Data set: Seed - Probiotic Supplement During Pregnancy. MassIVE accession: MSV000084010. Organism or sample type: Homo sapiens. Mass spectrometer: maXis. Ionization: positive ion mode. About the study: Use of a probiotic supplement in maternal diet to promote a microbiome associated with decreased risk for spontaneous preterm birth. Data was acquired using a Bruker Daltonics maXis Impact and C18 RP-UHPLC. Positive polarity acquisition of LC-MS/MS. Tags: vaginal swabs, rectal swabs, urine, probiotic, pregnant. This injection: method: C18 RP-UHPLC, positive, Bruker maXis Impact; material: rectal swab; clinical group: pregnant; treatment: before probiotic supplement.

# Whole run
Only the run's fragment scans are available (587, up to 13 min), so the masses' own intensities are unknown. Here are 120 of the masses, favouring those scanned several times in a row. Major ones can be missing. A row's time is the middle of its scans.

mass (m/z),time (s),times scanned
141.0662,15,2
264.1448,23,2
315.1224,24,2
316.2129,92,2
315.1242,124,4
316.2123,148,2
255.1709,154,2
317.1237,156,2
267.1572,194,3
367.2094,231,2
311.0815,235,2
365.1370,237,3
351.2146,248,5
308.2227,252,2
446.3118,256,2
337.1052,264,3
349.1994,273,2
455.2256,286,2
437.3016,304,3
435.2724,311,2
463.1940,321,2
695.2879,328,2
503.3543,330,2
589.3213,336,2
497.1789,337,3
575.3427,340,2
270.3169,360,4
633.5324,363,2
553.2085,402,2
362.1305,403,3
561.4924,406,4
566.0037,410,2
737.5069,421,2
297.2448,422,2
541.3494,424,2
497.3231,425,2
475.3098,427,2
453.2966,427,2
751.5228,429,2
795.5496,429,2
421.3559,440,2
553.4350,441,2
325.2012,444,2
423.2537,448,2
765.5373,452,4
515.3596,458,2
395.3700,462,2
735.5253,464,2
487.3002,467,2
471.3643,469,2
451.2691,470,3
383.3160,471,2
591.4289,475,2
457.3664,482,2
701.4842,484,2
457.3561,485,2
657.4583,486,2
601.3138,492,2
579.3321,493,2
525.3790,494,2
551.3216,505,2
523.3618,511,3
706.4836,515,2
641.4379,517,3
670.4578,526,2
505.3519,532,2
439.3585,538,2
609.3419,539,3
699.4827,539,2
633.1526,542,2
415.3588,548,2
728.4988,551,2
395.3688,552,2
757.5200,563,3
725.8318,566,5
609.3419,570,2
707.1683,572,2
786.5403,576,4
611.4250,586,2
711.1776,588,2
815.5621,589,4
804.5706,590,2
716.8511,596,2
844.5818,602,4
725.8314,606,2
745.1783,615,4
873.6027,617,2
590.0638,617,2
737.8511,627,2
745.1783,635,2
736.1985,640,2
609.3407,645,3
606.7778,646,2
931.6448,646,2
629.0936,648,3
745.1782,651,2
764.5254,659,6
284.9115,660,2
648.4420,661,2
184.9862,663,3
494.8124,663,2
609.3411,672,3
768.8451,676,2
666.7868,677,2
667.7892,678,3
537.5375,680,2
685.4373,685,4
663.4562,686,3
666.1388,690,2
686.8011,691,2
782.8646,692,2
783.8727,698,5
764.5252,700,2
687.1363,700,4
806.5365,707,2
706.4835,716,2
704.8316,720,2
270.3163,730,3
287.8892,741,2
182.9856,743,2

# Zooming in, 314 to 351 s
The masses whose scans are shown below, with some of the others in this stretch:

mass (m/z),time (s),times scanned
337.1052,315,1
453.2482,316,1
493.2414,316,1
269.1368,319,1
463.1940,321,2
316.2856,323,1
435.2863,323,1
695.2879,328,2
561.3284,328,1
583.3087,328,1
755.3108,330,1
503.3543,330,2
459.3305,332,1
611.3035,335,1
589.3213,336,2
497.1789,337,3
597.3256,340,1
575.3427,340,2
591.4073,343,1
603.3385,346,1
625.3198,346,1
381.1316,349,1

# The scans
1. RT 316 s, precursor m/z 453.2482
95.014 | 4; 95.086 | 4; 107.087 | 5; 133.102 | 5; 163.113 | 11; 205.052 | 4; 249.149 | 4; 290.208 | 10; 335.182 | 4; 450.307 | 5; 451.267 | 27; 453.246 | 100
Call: Ion formula probably C23H34N4NaO4+. Another ion of the same compound would help confirm this.
Peak formulas, by exact mass:
- 95.014 C5H3O2+
- 95.086 C7H11+
- 107.087 C8H11+
- 133.102 C10H13+
- 163.113 C11H15O+
- 453.246 C23H34N4NaO4+ (precursor)

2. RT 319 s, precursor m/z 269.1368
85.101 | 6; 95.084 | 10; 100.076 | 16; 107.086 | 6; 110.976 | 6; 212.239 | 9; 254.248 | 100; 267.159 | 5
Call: Ion formula probably C14H21O5+. This scan alone may not settle the call. Some main peaks are unassigned, so the spectrum may be mixed.

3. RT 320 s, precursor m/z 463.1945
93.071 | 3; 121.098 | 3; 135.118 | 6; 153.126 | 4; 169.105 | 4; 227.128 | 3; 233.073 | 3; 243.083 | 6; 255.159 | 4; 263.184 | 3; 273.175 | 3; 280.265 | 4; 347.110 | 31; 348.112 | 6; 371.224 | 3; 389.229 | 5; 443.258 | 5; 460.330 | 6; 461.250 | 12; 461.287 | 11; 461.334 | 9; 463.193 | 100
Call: Composition C22H32NaO9+; not identified further. This scan alone may not settle the call.

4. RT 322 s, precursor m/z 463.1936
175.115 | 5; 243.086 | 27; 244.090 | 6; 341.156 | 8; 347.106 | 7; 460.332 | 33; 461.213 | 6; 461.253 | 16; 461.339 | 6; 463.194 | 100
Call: Composition C22H32NaO9+; not identified further. This scan alone may not settle the call.

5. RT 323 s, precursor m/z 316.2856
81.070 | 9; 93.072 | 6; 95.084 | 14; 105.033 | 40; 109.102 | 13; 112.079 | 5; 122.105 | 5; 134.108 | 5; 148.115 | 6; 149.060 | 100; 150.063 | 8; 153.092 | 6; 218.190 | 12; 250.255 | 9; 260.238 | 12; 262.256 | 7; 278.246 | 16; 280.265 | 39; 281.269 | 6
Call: Ion C18H38NO3+, likely [M+H]+ of C18H37NO3; structure open.

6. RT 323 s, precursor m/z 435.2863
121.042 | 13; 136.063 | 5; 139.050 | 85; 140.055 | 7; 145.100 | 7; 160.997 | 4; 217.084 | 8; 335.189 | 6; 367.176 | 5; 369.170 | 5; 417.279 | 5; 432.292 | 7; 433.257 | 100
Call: Ion formula probably C24H39N2O5+.

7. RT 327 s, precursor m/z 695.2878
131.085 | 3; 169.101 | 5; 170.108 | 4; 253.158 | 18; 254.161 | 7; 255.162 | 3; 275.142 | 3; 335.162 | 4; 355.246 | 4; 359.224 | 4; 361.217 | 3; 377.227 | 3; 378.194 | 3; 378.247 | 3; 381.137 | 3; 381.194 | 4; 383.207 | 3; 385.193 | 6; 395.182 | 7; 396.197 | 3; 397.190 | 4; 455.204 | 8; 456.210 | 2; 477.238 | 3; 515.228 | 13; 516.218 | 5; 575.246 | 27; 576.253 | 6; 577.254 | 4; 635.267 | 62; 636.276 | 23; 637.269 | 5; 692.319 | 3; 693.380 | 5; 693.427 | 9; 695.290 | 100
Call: Mass differences fit C2H4O2 to 635.267, C6H12O6 to 515.228.

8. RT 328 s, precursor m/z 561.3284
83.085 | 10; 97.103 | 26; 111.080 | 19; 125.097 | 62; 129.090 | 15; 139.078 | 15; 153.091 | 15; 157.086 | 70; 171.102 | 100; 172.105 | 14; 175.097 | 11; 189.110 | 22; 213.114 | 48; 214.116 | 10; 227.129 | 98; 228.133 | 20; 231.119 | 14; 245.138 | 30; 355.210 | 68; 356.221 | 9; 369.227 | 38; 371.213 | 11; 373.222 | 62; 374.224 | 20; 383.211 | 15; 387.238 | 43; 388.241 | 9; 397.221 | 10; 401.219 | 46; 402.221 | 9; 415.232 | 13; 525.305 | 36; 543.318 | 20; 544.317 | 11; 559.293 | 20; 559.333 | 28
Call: Ion formula probably C28H49O11+.
Peak formulas, by exact mass:
- 83.085 C6H11+
- 97.103 C7H13+
- 111.080 C7H11O+
- 125.097 C8H13O+
- 129.090 C7H13O2+
- 153.091 C9H13O2+
- 157.086 C8H13O3+
- 171.102 C9H15O3+
- 175.097 C8H15O4+
- 213.114 C11H17O4+
- 227.129 C12H19O4+
- 231.119 C18H15+
- 245.138 C12H21O5+
- 355.210 C19H31O6+
- 369.227 C20H33O6+
- 373.222 C19H33O7+
- 383.211 C20H31O7+
- 387.238 C20H35O7+
- 397.221 C21H33O7+
- 401.219 C20H33O8+
- 415.232 C21H35O8+
- 525.305 C28H45O9+ (loss of 2 H2O)
- 543.318 C28H47O10+ (loss of H2O)

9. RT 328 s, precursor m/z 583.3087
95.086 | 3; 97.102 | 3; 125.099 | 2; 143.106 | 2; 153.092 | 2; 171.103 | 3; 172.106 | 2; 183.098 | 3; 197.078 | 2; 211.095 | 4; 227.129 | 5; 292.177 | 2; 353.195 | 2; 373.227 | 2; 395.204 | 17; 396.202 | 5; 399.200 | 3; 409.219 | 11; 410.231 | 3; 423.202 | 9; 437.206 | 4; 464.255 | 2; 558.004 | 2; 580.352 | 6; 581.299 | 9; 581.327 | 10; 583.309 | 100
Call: Ion formula probably C28H48NaO11+.
Peak formulas, by exact mass:
- 95.086 C7H11+
- 97.102 C7H13+
- 143.106 C8H15O2+
- 153.092 C9H13O2+
- 171.103 C9H15O3+
- 183.098 C8H16NaO3+
- 197.078 C8H14NaO4+
- 227.129 C12H19O4+
- 373.227 C19H33O7+
- 423.202 C20H32NaO8+
- 437.206 C19H33O11+
- 583.309 C28H48NaO11+ (precursor)

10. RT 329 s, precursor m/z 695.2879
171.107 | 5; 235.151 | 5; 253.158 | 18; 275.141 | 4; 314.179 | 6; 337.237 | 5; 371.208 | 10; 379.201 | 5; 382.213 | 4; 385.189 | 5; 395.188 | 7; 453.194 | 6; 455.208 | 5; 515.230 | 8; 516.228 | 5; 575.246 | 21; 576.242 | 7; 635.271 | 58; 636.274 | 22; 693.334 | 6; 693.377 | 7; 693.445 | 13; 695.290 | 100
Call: Ion formula probably C32H48NaO15+.
Peak formulas, by exact mass:
- 235.151 C18H19+
- 385.189 C19H29O8+
- 695.290 C32H48NaO15+ (precursor)

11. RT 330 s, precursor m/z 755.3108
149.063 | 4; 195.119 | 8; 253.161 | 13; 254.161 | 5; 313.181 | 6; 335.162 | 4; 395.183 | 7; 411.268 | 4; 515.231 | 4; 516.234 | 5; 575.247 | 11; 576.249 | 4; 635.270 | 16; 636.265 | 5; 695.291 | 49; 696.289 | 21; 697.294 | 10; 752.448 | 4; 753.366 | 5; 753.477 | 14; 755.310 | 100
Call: Mass differences fit C2H4O2 to 695.291, C6H12O6 to 575.247.

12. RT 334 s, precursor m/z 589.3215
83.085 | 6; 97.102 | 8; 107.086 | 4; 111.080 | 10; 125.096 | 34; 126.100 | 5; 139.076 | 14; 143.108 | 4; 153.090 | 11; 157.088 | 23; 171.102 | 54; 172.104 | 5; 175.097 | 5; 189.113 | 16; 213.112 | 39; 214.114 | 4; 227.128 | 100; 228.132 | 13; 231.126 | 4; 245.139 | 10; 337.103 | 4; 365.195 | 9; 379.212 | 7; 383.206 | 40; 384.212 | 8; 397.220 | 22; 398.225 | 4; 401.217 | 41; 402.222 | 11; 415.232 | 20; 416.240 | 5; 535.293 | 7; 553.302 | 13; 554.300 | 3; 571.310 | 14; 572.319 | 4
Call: Ion formula probably C29H49O12+.
Peak formulas, by exact mass:
- 83.085 C6H11+
- 97.102 C7H13+
- 111.080 C7H11O+
- 125.096 C8H13O+
- 139.076 C8H11O2+
- 143.108 C8H15O2+
- 153.090 C9H13O2+
- 157.088 C8H13O3+
- 171.102 C9H15O3+
- 175.097 C8H15O4+
- 189.113 C9H17O4+
- 213.112 C11H17O4+
- 227.128 C12H19O4+
- 231.126 C11H19O5+
- 245.139 C12H21O5+
- 365.195 C20H29O6+
- 379.212 C21H31O6+
- 383.206 C20H31O7+
- 397.220 C21H33O7+
- 401.217 C20H33O8+
- 415.232 C21H35O8+
- 535.293 C29H43O9+ (loss of 3 H2O)
- 553.302 C29H45O10+ (loss of 2 H2O)
- 571.310 C29H47O11+ (loss of H2O)

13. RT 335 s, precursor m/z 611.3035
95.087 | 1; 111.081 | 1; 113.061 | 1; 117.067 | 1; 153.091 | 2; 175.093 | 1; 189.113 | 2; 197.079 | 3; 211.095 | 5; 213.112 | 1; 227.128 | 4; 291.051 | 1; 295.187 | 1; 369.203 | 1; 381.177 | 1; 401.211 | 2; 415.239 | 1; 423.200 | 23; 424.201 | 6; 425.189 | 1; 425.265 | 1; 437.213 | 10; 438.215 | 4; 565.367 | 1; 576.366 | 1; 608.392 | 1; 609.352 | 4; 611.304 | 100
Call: Ion formula probably C29H48NaO12+.
Peak formulas, by exact mass:
- 95.087 C7H11+
- 111.081 C7H11O+
- 113.061 C6H9O2+
- 189.113 C9H17O4+
- 197.079 C8H14NaO4+
- 369.203 C21H30NaO4+
- 401.211 C18H34NaO8+
- 611.304 C29H48NaO12+ (precursor)

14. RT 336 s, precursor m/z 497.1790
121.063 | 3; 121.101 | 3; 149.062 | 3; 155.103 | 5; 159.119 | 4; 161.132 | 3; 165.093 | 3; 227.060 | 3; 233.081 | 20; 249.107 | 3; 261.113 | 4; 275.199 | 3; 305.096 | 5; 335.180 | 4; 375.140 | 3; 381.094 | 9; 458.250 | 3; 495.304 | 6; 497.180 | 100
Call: Ion formula probably C25H30NaO9+. This scan alone may not settle the call.
Peak formulas, by exact mass:
- 121.063 C6H10NaO+
- 121.101 C9H13+
- 155.103 C7H16NaO2+
- 249.107 C12H18NaO4+
- 375.140 C18H24NaO7+
- 381.094 C19H18NaO7+
- 497.180 C25H30NaO9+ (precursor)

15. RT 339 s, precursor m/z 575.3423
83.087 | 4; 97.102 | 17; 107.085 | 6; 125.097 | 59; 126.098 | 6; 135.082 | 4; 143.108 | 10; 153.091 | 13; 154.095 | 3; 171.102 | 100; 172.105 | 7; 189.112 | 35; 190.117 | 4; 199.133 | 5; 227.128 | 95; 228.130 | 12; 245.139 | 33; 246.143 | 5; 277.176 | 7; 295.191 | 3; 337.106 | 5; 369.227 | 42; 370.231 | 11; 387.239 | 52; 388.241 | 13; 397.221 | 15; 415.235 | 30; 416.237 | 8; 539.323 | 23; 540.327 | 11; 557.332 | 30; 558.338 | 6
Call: Ion formula probably C29H51O11+.
Peak formulas, by exact mass:
- 97.102 C7H13+
- 107.085 C8H11+
- 125.097 C8H13O+
- 135.082 C9H11O+
- 143.108 C8H15O2+
- 153.091 C9H13O2+
- 171.102 C9H15O3+
- 189.112 C9H17O4+
- 199.133 C11H19O3+
- 227.128 C12H19O4+
- 245.139 C12H21O5+
- 369.227 C20H33O6+
- 387.239 C20H35O7+
- 397.221 C21H33O7+
- 415.235 C21H35O8+
- 539.323 C29H47O9+ (loss of 2 H2O)
- 557.332 C29H49O10+ (loss of H2O)

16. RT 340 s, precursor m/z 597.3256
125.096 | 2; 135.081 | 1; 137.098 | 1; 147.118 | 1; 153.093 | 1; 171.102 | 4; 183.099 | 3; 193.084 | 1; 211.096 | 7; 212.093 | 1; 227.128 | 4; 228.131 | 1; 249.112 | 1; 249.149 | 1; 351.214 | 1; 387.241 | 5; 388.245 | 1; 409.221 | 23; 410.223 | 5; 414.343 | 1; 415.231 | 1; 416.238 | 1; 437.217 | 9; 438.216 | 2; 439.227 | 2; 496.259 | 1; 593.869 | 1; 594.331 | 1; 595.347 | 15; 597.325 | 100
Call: Ion formula probably C29H50NaO11+.
Peak formulas, by exact mass:
- 125.096 C8H13O+
- 153.093 C9H13O2+
- 171.102 C9H15O3+
- 183.099 C8H16NaO3+
- 387.241 C20H35O7+
- 437.217 C21H34NaO8+
- 439.227 C21H36NaO8+
- 597.325 C29H50NaO11+ (precursor)

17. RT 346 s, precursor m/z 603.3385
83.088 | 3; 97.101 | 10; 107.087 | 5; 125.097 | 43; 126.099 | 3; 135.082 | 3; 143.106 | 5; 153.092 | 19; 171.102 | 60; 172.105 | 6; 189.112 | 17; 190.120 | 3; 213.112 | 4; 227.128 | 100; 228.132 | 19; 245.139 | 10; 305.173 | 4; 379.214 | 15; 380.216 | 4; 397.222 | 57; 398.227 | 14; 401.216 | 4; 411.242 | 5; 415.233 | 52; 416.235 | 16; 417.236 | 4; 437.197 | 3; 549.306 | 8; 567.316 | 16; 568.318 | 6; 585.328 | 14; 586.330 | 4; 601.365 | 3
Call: Ion formula probably C30H51O12+.
Peak formulas, by exact mass:
- 97.101 C7H13+
- 107.087 C8H11+
- 125.097 C8H13O+
- 143.106 C8H15O2+
- 153.092 C9H13O2+
- 171.102 C9H15O3+
- 189.112 C9H17O4+
- 227.128 C12H19O4+
- 245.139 C12H21O5+
- 379.214 C21H31O6+
- 397.222 C21H33O7+
- 401.216 C20H33O8+
- 411.242 C22H35O7+
- 415.233 C21H35O8+
- 549.306 C30H45O9+ (loss of 3 H2O)
- 567.316 C30H47O10+ (loss of 2 H2O)
- 585.328 C30H49O11+ (loss of H2O)

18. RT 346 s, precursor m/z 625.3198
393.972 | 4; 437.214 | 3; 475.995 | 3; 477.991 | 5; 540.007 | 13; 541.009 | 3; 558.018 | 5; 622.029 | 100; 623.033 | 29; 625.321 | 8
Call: Ion formula probably C30H50NaO12+. Another ion of the same compound would help confirm this. Some main peaks are unassigned, so the spectrum may be mixed.

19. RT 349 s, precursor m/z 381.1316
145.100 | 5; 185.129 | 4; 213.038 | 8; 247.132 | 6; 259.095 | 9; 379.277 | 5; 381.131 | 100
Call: Ion formula probably C20H22NaO6+.

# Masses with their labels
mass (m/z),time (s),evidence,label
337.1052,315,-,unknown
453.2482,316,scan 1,tentatively C23H34N4NaO4+
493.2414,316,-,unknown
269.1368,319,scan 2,tentatively C14H21O5+ (the spectrum may be mixed)
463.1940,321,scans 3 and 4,probably C22H32NaO9+
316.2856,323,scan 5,probably C18H37NO3 [M+H]+
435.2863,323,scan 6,tentatively C24H39N2O5+
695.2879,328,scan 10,tentatively C32H48NaO15+
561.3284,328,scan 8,tentatively C28H49O11+
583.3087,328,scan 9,tentatively C28H48NaO11+
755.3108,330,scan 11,unknown
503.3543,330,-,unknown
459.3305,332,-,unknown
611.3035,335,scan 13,tentatively C29H48NaO12+
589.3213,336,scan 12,tentatively C29H49O12+
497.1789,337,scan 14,tentatively C25H30NaO9+
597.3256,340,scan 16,tentatively C29H50NaO11+
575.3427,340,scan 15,tentatively C29H51O11+
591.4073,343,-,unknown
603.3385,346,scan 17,tentatively C30H51O12+
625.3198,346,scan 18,tentatively C30H50NaO12+ (the spectrum may be mixed)
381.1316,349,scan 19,tentatively C20H22NaO6+